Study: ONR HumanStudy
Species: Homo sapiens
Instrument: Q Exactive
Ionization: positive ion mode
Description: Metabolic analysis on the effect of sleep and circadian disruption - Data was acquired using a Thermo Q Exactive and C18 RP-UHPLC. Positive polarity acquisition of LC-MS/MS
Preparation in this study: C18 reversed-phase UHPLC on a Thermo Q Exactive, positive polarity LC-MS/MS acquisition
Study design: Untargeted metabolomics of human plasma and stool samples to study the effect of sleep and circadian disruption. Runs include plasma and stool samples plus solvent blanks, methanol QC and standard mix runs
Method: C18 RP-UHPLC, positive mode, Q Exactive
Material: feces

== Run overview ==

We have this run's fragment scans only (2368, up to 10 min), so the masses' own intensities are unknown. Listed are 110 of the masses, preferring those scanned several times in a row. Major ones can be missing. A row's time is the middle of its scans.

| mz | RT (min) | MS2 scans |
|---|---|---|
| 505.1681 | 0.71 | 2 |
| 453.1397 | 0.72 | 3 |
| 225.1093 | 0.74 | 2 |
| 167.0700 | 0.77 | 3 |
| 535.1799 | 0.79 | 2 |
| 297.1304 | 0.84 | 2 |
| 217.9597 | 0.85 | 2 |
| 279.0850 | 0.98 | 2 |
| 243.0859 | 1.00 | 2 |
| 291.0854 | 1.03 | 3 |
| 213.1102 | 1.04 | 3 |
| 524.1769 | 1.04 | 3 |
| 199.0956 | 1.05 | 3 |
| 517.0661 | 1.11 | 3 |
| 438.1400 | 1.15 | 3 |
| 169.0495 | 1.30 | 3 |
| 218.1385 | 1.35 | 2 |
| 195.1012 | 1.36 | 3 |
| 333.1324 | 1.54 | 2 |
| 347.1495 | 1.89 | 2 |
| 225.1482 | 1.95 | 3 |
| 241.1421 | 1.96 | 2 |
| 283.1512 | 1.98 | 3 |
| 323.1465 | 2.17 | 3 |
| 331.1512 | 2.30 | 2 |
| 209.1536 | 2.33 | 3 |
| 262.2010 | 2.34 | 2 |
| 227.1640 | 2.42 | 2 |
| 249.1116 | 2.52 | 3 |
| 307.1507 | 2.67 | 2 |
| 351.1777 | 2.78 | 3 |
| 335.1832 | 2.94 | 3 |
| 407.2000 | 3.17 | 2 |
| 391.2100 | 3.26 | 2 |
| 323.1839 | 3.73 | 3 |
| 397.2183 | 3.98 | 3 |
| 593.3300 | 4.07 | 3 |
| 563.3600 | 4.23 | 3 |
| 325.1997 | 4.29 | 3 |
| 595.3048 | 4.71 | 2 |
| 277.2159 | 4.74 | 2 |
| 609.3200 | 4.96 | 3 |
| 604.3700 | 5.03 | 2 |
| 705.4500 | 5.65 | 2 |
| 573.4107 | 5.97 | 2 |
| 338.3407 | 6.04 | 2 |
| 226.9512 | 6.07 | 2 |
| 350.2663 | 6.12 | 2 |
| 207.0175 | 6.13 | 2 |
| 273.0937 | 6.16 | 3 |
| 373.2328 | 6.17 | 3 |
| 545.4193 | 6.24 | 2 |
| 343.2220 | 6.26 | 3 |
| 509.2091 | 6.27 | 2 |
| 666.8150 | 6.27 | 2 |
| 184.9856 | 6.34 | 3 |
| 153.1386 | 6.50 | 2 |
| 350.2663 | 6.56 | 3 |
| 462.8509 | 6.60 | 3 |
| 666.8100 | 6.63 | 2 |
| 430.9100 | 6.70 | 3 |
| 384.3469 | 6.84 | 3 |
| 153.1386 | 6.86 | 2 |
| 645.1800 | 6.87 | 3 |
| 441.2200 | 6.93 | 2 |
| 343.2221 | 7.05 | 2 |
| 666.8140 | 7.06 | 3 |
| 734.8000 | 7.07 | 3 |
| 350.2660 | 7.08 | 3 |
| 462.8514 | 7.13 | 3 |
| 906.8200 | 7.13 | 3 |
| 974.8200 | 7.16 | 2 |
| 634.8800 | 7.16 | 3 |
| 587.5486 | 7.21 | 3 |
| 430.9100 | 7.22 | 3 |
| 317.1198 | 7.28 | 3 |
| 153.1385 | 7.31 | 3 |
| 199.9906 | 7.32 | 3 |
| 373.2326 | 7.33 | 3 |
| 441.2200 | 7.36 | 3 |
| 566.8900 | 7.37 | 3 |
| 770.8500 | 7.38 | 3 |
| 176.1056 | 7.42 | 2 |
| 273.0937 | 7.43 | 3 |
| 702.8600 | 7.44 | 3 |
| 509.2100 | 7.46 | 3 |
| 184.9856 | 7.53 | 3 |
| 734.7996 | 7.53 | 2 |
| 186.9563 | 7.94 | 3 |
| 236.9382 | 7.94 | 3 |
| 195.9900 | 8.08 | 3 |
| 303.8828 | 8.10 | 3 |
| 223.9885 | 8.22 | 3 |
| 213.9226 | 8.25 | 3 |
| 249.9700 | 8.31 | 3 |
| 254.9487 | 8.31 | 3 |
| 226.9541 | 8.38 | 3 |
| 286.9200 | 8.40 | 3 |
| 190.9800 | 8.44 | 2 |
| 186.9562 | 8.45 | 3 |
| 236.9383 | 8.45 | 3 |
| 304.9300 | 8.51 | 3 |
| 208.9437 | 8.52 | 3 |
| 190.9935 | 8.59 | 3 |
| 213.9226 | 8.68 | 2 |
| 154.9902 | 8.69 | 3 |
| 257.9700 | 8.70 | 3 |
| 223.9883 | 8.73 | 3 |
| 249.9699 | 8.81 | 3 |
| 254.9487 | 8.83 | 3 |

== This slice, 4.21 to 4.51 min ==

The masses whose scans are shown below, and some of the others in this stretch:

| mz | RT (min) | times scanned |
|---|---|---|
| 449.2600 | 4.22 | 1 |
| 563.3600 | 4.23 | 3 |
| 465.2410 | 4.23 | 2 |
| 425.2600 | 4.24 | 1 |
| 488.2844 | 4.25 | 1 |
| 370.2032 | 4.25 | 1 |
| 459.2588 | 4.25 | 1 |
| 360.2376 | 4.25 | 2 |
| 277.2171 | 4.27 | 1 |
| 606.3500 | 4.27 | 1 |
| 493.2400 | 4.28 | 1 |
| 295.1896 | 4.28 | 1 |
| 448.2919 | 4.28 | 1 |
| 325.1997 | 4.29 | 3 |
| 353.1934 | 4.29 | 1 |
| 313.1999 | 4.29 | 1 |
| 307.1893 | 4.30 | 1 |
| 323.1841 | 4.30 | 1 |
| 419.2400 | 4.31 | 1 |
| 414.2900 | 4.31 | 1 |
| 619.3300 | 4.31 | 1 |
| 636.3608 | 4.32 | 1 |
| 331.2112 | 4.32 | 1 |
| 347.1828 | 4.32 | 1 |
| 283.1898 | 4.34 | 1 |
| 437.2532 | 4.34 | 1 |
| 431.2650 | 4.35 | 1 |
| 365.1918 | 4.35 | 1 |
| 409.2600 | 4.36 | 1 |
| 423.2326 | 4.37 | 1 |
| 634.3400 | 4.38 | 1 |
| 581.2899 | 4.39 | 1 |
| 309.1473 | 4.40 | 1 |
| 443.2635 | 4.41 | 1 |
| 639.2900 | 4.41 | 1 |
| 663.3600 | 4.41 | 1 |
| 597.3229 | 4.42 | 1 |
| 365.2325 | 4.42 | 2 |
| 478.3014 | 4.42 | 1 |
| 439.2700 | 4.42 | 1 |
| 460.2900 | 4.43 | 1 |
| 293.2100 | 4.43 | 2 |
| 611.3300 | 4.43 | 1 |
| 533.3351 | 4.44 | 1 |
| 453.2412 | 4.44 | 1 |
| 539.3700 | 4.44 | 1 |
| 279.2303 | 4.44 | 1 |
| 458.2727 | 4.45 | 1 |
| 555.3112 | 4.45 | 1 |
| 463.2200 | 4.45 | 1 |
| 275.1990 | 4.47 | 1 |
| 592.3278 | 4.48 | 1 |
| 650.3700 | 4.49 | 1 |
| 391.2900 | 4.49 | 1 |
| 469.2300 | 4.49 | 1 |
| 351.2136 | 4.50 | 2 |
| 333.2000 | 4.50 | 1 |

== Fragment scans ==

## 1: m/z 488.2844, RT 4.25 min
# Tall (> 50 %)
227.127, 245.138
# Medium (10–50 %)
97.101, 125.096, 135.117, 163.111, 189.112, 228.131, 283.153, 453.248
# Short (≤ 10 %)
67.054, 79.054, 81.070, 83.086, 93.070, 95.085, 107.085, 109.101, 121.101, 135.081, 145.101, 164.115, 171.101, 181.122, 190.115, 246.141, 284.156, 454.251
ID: Neutral losses: H2O + NH3 to 453.248. Low-mass fragments fit 145.101 C11H13+, 135.117 C10H15+, 107.085 C8H11+, 97.101 C7H13+, 95.085 C7H11+, 93.070 C7H9+. Tentative formulas, best first: C24H42NO9+, score 0.42. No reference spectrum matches.

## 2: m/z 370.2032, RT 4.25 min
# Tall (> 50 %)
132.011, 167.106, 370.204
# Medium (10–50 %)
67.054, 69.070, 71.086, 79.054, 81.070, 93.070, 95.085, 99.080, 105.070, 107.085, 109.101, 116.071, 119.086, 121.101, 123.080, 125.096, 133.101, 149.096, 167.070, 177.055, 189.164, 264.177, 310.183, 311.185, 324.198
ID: Ion C19H32NO4S+, likely [M+H]+ of C19H31NO4S; structure open. A better scan would help confirm this.
Peaks:
  67.054 = C5H7+
  69.070 = C5H9+
  71.086 = C5H11+
  79.054 = C6H7+
  81.070 = C6H9+
  93.070 = C7H9+
  95.085 = C7H11+
  99.080 = C6H11O+
  105.070 = C8H9+
  107.085 = C8H11+
  109.101 = C8H13+
  116.071 = C5H10NO2+
  119.086 = C9H11+
  132.011 = C4H6NO2S+
  133.101 = C10H13+
  149.096 = C10H13O+
  167.070 = C9H11O3+
  167.106 = C10H15O2+
  177.055 = C10H9O3+
  189.164 = C14H21+
  264.177 = C16H26NS+
  310.183 = C17H28NO2S+ (loss of C2H4O2)
  324.198 = C18H30NO2S+ (loss of CH2O2)
  370.204 = C19H32NO4S+ (precursor)

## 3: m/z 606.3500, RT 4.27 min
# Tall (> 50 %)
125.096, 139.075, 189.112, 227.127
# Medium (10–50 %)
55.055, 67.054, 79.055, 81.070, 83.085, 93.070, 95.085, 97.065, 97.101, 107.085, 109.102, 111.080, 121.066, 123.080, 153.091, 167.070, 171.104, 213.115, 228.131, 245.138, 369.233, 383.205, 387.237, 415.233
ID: Best ion formula, uncertain: C29H52NO12+.
Peaks:
  55.055 = C4H7+
  67.054 = C5H7+
  79.055 = C6H7+
  81.070 = C6H9+
  83.085 = C6H11+
  93.070 = C7H9+
  95.085 = C7H11+
  97.065 = C6H9O+
  97.101 = C7H13+
  107.085 = C8H11+
  109.102 = C8H13+
  111.080 = C7H11O+
  139.075 = C8H11O2+
  153.091 = C9H13O2+
  167.070 = C9H11O3+
  189.112 = C9H17O4+
  227.127 = C12H19O4+
  245.138 = C12H21O5+
  383.205 = C20H31O7+
  387.237 = C20H35O7+
  415.233 = C21H35O8+

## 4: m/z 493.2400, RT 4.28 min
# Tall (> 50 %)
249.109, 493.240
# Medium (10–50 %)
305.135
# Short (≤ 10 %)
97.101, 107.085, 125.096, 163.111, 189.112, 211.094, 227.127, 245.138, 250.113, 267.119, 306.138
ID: Ion C24H38NaO9+, likely [M+Na]+ of C24H38O9; structure open.
Peaks:
  97.101 = C7H13+
  189.112 = C9H17O4+
  227.127 = C12H19O4+
  249.109 = C12H18NaO4+
  267.119 = C12H20NaO5+
  305.135 = C15H22NaO5+
  493.240 = C24H38NaO9+ (precursor)

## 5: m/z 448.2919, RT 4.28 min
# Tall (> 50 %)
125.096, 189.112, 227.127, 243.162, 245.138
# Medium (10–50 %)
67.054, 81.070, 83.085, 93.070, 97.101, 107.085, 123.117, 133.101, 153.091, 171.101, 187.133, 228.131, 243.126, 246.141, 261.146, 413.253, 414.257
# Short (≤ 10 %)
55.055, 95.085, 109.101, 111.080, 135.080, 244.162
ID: Composition C22H42NO8+; not identified further. A better scan would help confirm this.
Peaks:
  55.055 = C4H7+
  67.054 = C5H7+
  81.070 = C6H9+
  83.085 = C6H11+
  93.070 = C7H9+
  95.085 = C7H11+
  97.101 = C7H13+
  107.085 = C8H11+
  109.101 = C8H13+
  111.080 = C7H11O+
  123.117 = C9H15+
  133.101 = C10H13+
  135.080 = C9H11O+
  153.091 = C9H13O2+
  171.101 = C9H15O3+
  187.133 = C10H19O3+
  189.112 = C9H17O4+
  227.127 = C12H19O4+
  245.138 = C12H21O5+
  413.253 = C22H37O7+ (loss of H2O + NH3)

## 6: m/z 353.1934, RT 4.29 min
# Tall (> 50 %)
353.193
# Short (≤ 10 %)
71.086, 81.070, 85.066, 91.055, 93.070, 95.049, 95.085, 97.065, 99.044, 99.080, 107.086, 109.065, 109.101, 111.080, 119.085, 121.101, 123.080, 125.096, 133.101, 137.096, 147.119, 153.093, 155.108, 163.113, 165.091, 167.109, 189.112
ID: Ion C19H29O6+, likely [M+H]+ of C19H28O6; structure open. A better scan would help confirm this.
Peaks:
  71.086 = C5H11+
  81.070 = C6H9+
  85.066 = C5H9O+
  91.055 = C7H7+
  93.070 = C7H9+
  95.049 = C6H7O+
  95.085 = C7H11+
  97.065 = C6H9O+
  99.044 = C5H7O2+
  99.080 = C6H11O+
  107.086 = C8H11+
  109.065 = C7H9O+
  109.101 = C8H13+
  111.080 = C7H11O+
  119.085 = C9H11+
  133.101 = C10H13+
  137.096 = C9H13O+
  165.091 = C10H13O2+
  189.112 = C9H17O4+
  353.193 = C19H29O6+ (precursor)

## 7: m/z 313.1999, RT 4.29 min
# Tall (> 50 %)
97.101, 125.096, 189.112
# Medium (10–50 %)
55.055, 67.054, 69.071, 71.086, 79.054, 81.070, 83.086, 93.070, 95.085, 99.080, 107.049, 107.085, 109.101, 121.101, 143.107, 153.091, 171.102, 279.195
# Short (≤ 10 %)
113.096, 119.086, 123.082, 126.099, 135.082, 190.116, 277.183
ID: Best ion formula, uncertain: C17H29O5+.
Peaks:
  55.055 = C4H7+
  67.054 = C5H7+
  69.071 = C5H9+
  71.086 = C5H11+
  79.054 = C6H7+
  81.070 = C6H9+
  83.086 = C6H11+
  93.070 = C7H9+
  95.085 = C7H11+
  97.101 = C7H13+
  99.080 = C6H11O+
  107.049 = C7H7O+
  107.085 = C8H11+
  109.101 = C8H13+
  113.096 = C7H13O+
  119.086 = C9H11+
  143.107 = C8H15O2+
  153.091 = C9H13O2+
  171.102 = C9H15O3+
  189.112 = C9H17O4+

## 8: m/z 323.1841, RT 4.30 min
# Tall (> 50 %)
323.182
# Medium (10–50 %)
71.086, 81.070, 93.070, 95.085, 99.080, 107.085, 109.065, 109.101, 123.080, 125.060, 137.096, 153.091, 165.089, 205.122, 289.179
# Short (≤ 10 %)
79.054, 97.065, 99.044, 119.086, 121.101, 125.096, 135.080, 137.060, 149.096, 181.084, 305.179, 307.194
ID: Low-mass fragments fit 119.086 C9H11+, 109.101 C8H13+, 107.085 C8H11+, 95.085 C7H11+, 93.070 C7H9+, 81.070 C6H9+, 79.054 C6H7+, 71.086 C5H11+. No confident formula. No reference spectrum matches.

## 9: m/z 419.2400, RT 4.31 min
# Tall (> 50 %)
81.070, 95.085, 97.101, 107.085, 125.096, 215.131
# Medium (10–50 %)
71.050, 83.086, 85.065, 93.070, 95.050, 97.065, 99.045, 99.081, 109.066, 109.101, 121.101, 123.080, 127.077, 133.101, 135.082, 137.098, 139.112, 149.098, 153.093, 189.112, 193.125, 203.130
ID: Low-mass fragments fit 133.101 C10H13+, 109.101 C8H13+, 109.066 C7H9O+, 107.085 C8H11+, 99.081 C6H11O+, 99.045 C5H7O2+, 97.101 C7H13+, 97.065 C6H9O+, 95.085 C7H11+, 95.050 C6H7O+, 93.070 C7H9+, 85.065 C5H9O+, 83.086 C6H11+, 81.070 C6H9+, 71.050 C4H7O+. No confident formula. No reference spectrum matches.

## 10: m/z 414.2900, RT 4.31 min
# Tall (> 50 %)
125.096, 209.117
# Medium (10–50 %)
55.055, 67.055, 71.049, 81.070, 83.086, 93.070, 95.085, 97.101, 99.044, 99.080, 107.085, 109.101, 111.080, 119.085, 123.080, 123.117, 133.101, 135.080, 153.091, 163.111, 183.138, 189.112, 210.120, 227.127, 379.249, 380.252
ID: Low-mass fragments fit 133.101 C10H13+, 123.117 C9H15+, 119.085 C9H11+, 109.101 C8H13+, 107.085 C8H11+, 97.101 C7H13+, 95.085 C7H11+, 93.070 C7H9+, 83.086 C6H11+, 81.070 C6H9+, 67.055 C5H7+, 55.055 C4H7+. No confident formula. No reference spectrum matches.

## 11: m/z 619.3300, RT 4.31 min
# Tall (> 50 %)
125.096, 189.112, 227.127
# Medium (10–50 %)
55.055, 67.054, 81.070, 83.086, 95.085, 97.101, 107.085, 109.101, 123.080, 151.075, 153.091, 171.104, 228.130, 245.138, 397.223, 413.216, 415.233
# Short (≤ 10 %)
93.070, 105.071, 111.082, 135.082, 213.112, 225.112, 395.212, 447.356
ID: Ion C30H51O13+, likely [M+H]+ of C30H50O13; structure open. A better scan would help confirm this.
Peaks:
  55.055 = C4H7+
  67.054 = C5H7+
  81.070 = C6H9+
  83.086 = C6H11+
  93.070 = C7H9+
  95.085 = C7H11+
  97.101 = C7H13+
  105.071 = C8H9+
  107.085 = C8H11+
  109.101 = C8H13+
  111.082 = C7H11O+
  151.075 = C9H11O2+
  153.091 = C9H13O2+
  189.112 = C9H17O4+
  213.112 = C11H17O4+
  225.112 = C12H17O4+
  227.127 = C12H19O4+
  245.138 = C12H21O5+
  397.223 = C21H33O7+
  413.216 = C21H33O8+
  415.233 = C21H35O8+

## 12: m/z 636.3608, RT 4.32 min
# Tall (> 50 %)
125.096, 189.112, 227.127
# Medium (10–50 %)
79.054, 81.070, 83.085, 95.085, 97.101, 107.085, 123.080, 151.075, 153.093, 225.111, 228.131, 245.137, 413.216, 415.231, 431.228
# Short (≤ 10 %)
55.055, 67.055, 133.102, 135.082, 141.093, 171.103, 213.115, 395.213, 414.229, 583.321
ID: Appears at about the same time as scan 11, and together they fit one molecule, C30H50O13, as [M+H]+ there and [M+NH4]+ here. That would make the ion C30H54NO13+.
Peaks:
  55.055 = C4H7+
  67.055 = C5H7+
  79.054 = C6H7+
  81.070 = C6H9+
  83.085 = C6H11+
  95.085 = C7H11+
  97.101 = C7H13+
  107.085 = C8H11+
  135.082 = C9H11O+
  151.075 = C9H11O2+
  189.112 = C9H17O4+
  225.111 = C12H17O4+
  227.127 = C12H19O4+
  245.137 = C12H21O5+
  413.216 = C21H33O8+
  415.231 = C21H35O8+
  431.228 = C21H35O9+

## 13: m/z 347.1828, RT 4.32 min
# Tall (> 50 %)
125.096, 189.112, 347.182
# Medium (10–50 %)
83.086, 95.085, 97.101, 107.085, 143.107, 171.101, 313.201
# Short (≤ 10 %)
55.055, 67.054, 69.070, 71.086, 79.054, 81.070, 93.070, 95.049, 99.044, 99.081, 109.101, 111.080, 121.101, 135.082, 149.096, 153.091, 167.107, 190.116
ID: Best ion formula, uncertain: C18H28NaO5+. Another ion of the same compound would help confirm this.
Peaks:
  55.055 = C4H7+
  67.054 = C5H7+
  69.070 = C5H9+
  71.086 = C5H11+
  79.054 = C6H7+
  81.070 = C6H9+
  83.086 = C6H11+
  93.070 = C7H9+
  95.049 = C6H7O+
  95.085 = C7H11+
  97.101 = C7H13+
  99.044 = C5H7O2+
  99.081 = C6H11O+
  107.085 = C8H11+
  109.101 = C8H13+
  111.080 = C7H11O+
  143.107 = C8H15O2+
  149.096 = C10H13O+
  153.091 = C9H13O2+
  167.107 = C10H15O2+
  171.101 = C9H15O3+
  189.112 = C9H17O4+
  347.182 = C18H28NaO5+ (precursor)

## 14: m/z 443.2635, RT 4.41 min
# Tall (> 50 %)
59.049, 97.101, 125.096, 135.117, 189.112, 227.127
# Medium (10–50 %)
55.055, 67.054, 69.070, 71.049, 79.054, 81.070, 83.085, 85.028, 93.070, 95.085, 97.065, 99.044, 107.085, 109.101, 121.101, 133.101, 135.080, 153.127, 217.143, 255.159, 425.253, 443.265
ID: Best ion formula, uncertain: C23H39O8+. May be an in-source fragment.
Peaks:
  55.055 = C4H7+
  59.049 = C3H7O+
  67.054 = C5H7+
  69.070 = C5H9+
  71.049 = C4H7O+
  79.054 = C6H7+
  81.070 = C6H9+
  83.085 = C6H11+
  85.028 = C4H5O2+
  93.070 = C7H9+
  95.085 = C7H11+
  97.065 = C6H9O+
  97.101 = C7H13+
  99.044 = C5H7O2+
  107.085 = C8H11+
  109.101 = C8H13+
  133.101 = C10H13+
  135.080 = C9H11O+
  135.117 = C10H15+
  153.127 = C10H17O+
  189.112 = C9H17O4+
  217.143 = C11H21O4+
  227.127 = C12H19O4+
  255.159 = C14H23O4+
  425.253 = C23H37O7+ (loss of H2O)
  443.265 = C23H39O8+ (precursor)

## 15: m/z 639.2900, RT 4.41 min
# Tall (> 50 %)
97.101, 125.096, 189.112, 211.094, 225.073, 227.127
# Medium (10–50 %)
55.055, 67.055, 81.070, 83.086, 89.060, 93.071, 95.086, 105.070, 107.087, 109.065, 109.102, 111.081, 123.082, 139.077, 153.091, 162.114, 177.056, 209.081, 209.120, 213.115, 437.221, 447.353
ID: Low-mass fragments fit 111.081 C7H11O+, 109.102 C8H13+, 109.065 C7H9O+, 107.087 C8H11+, 105.070 C8H9+, 97.101 C7H13+, 95.086 C7H11+, 93.071 C7H9+, 89.060 C4H9O2+, 83.086 C6H11+, 81.070 C6H9+, 67.055 C5H7+, 55.055 C4H7+. Commonly read as 89.060 (polyethylene glycol unit), though other structures fit. No confident formula. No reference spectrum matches.

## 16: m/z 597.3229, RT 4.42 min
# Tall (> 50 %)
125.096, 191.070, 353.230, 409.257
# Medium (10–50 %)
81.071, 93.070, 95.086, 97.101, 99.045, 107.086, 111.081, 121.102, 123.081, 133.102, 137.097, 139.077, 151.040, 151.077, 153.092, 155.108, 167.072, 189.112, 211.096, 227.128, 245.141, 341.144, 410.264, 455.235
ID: Low-mass fragments fit 111.081 C7H11O+, 107.086 C8H11+, 99.045 C5H7O2+, 97.101 C7H13+, 95.086 C7H11+, 93.070 C7H9+, 81.071 C6H9+. No confident formula. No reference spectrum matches.

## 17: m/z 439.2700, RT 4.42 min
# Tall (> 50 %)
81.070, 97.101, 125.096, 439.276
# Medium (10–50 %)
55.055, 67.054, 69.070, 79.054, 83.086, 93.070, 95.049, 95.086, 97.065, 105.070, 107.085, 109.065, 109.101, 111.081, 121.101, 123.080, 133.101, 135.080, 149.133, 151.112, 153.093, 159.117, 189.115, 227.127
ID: Low-mass fragments fit 159.117 C12H15+, 149.133 C11H17+, 133.101 C10H13+, 109.101 C8H13+, 107.085 C8H11+, 105.070 C8H9+, 97.101 C7H13+, 95.086 C7H11+, 93.070 C7H9+, 83.086 C6H11+, 81.070 C6H9+, 79.054 C6H7+, 69.070 C5H9+, 67.054 C5H7+, 55.055 C4H7+. Tentative formulas, best first: C24H39O7+, score 0.39; C25H35N4O3+, score 0.16. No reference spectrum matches.

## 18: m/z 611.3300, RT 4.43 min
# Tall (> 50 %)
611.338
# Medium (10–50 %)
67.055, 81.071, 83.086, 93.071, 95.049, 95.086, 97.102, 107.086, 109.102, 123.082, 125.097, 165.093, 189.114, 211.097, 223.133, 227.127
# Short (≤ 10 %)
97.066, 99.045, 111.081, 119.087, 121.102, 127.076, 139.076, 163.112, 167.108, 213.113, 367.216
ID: Low-mass fragments fit 163.112 C11H15O+, 127.076 C7H11O2+, 119.087 C9H11+, 111.081 C7H11O+, 109.102 C8H13+, 107.086 C8H11+, 99.045 C5H7O2+, 97.102 C7H13+, 97.066 C6H9O+, 95.086 C7H11+, 93.071 C7H9+, 83.086 C6H11+, 81.071 C6H9+, 67.055 C5H7+. No confident formula. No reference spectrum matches.

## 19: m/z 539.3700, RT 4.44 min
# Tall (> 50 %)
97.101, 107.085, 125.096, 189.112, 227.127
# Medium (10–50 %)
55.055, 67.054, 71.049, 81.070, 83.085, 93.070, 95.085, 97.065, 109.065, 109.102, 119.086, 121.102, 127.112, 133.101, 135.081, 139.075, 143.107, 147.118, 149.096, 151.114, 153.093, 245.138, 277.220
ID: Low-mass fragments fit 133.101 C10H13+, 119.086 C9H11+, 109.102 C8H13+, 107.085 C8H11+, 97.101 C7H13+, 95.085 C7H11+, 93.070 C7H9+, 83.085 C6H11+, 81.070 C6H9+, 67.054 C5H7+, 55.055 C4H7+. Tentative formulas, best first: C34H51O5+, score 0.24. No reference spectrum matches.

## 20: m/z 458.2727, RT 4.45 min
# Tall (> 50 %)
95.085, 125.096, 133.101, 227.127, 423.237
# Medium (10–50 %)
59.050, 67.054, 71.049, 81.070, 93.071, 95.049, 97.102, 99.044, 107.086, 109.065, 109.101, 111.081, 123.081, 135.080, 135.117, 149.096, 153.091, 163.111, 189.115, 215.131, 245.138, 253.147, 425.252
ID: Best ion formula, uncertain: C23H40NO8+. Another ion of the same compound would help confirm this.
Peaks:
  59.050 = C3H7O+
  67.054 = C5H7+
  71.049 = C4H7O+
  81.070 = C6H9+
  93.071 = C7H9+
  95.049 = C6H7O+
  95.085 = C7H11+
  97.102 = C7H13+
  99.044 = C5H7O2+
  107.086 = C8H11+
  109.065 = C7H9O+
  109.101 = C8H13+
  111.081 = C7H11O+
  133.101 = C10H13+
  135.080 = C9H11O+
  135.117 = C10H15+
  149.096 = C10H13O+
  153.091 = C9H13O2+
  163.111 = C11H15O+
  227.127 = C12H19O4+
  245.138 = C12H21O5+
  423.237 = C23H35O7+ (loss of H2O + NH3)

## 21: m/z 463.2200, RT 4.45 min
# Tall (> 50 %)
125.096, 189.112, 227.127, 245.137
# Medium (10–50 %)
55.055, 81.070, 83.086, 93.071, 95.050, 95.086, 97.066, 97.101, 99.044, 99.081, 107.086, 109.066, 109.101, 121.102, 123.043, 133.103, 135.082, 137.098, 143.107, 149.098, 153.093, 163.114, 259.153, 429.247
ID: Low-mass fragments fit 109.101 C8H13+, 109.066 C7H9O+, 107.086 C8H11+, 99.081 C6H11O+, 97.101 C7H13+, 97.066 C6H9O+, 95.086 C7H11+, 95.050 C6H7O+, 93.071 C7H9+, 83.086 C6H11+, 81.070 C6H9+, 55.055 C4H7+. Tentative formulas, best first: C21H35O11+, score 0.15. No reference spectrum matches.

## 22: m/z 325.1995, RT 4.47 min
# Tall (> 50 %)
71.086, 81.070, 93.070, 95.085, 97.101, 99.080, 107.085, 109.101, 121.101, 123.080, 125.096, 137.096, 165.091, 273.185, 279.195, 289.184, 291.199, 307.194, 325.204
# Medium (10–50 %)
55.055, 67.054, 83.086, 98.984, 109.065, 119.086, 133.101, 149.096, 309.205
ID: Best ion formula, uncertain: C18H29O5+.
Peaks:
  55.055 = C4H7+
  67.054 = C5H7+
  71.086 = C5H11+
  81.070 = C6H9+
  83.086 = C6H11+
  93.070 = C7H9+
  95.085 = C7H11+
  97.101 = C7H13+
  99.080 = C6H11O+
  107.085 = C8H11+
  109.065 = C7H9O+
  109.101 = C8H13+
  119.086 = C9H11+
  133.101 = C10H13+
  137.096 = C9H13O+
  149.096 = C10H13O+
  165.091 = C10H13O2+
  279.195 = C17H27O3+ (loss of CH2O2)
  325.204 = C18H29O5+ (precursor)

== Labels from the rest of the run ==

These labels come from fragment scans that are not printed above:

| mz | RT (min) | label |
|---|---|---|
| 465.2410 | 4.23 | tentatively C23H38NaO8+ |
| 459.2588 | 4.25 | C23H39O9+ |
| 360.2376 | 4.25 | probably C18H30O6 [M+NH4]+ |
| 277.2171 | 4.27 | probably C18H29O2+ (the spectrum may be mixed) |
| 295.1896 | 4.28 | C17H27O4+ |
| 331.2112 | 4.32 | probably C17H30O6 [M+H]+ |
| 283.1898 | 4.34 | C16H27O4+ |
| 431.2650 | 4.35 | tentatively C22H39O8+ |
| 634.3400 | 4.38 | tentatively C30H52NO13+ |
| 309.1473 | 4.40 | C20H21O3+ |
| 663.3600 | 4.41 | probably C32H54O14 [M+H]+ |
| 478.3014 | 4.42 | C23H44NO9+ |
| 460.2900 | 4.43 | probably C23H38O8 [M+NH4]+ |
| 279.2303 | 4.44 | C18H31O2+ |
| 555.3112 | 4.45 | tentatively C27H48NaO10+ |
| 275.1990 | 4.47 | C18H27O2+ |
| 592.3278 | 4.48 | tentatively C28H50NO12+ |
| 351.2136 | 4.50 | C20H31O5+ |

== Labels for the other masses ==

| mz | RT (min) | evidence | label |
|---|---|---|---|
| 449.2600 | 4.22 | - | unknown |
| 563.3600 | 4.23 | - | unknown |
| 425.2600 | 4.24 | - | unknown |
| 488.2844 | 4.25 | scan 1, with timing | probably [M+NH4]+ of the molecule that gives 493.2400 (C24H38O9) |
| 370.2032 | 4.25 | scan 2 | probably C19H31NO4S [M+H]+ |
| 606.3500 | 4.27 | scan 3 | tentatively C29H52NO12+ |
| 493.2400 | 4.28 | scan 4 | probably C24H38O9 [M+Na]+ |
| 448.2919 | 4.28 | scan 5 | probably C22H42NO8+ |
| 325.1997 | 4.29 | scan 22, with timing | probably [M+H-H2O]+ of the molecule that gives 360.2376 (C18H30O6) |
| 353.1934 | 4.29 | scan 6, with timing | probably C19H28O6 [M+H]+, though it may just be [M+Na]+ of the molecule that gives 331.2112 (C17H30O6) |
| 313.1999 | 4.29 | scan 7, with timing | probably [M+H-H2O]+ of the molecule that gives 331.2112 (C17H30O6) |
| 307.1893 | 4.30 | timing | probably [M+H-2H2O]+ of the molecule that gives 360.2376 (C18H30O6) |
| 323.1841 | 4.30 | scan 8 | unknown |
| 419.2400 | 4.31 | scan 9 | unknown |
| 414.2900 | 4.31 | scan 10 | unknown |
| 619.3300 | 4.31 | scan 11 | probably C30H50O13 [M+H]+ |
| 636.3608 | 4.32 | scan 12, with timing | probably [M+NH4]+ of the molecule that gives 619.3300 (C30H50O13) |
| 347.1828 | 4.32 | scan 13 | tentatively C18H28NaO5+ |
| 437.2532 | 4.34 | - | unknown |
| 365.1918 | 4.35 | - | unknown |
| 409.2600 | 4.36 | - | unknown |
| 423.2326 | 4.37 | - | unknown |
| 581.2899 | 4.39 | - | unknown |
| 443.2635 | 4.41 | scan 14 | tentatively C23H39O8+ |
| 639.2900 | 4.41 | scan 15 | unknown |
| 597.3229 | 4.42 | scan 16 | unknown |
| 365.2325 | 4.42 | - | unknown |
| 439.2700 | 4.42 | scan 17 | unknown |
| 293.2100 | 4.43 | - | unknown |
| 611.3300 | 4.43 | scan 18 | unknown |
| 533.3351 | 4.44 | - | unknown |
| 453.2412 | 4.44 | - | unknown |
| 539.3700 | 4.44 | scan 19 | unknown |
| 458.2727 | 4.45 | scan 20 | tentatively C23H40NO8+ |
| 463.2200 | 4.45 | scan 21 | unknown |
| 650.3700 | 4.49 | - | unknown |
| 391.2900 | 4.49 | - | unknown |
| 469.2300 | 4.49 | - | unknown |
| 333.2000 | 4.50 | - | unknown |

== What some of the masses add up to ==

- At 4.25 min, 3 masses probably come from one molecule, C18H30O6: 360.2376 [M+NH4]+, 325.1997 [M+H-H2O]+ and 307.1893 [M+H-2H2O]+.
- At 4.28 min, 2 masses probably come from one molecule, C24H38O9: 493.2400 [M+Na]+ and 488.2844 [M+NH4]+.
- At 4.31 min, 2 masses probably come from one molecule, C30H50O13: 619.3300 [M+H]+ and 636.3608 [M+NH4]+.
- At 4.32 min, 2 masses probably come from one molecule, C17H30O6: 331.2112 [M+H]+ and 313.1999 [M+H-H2O]+.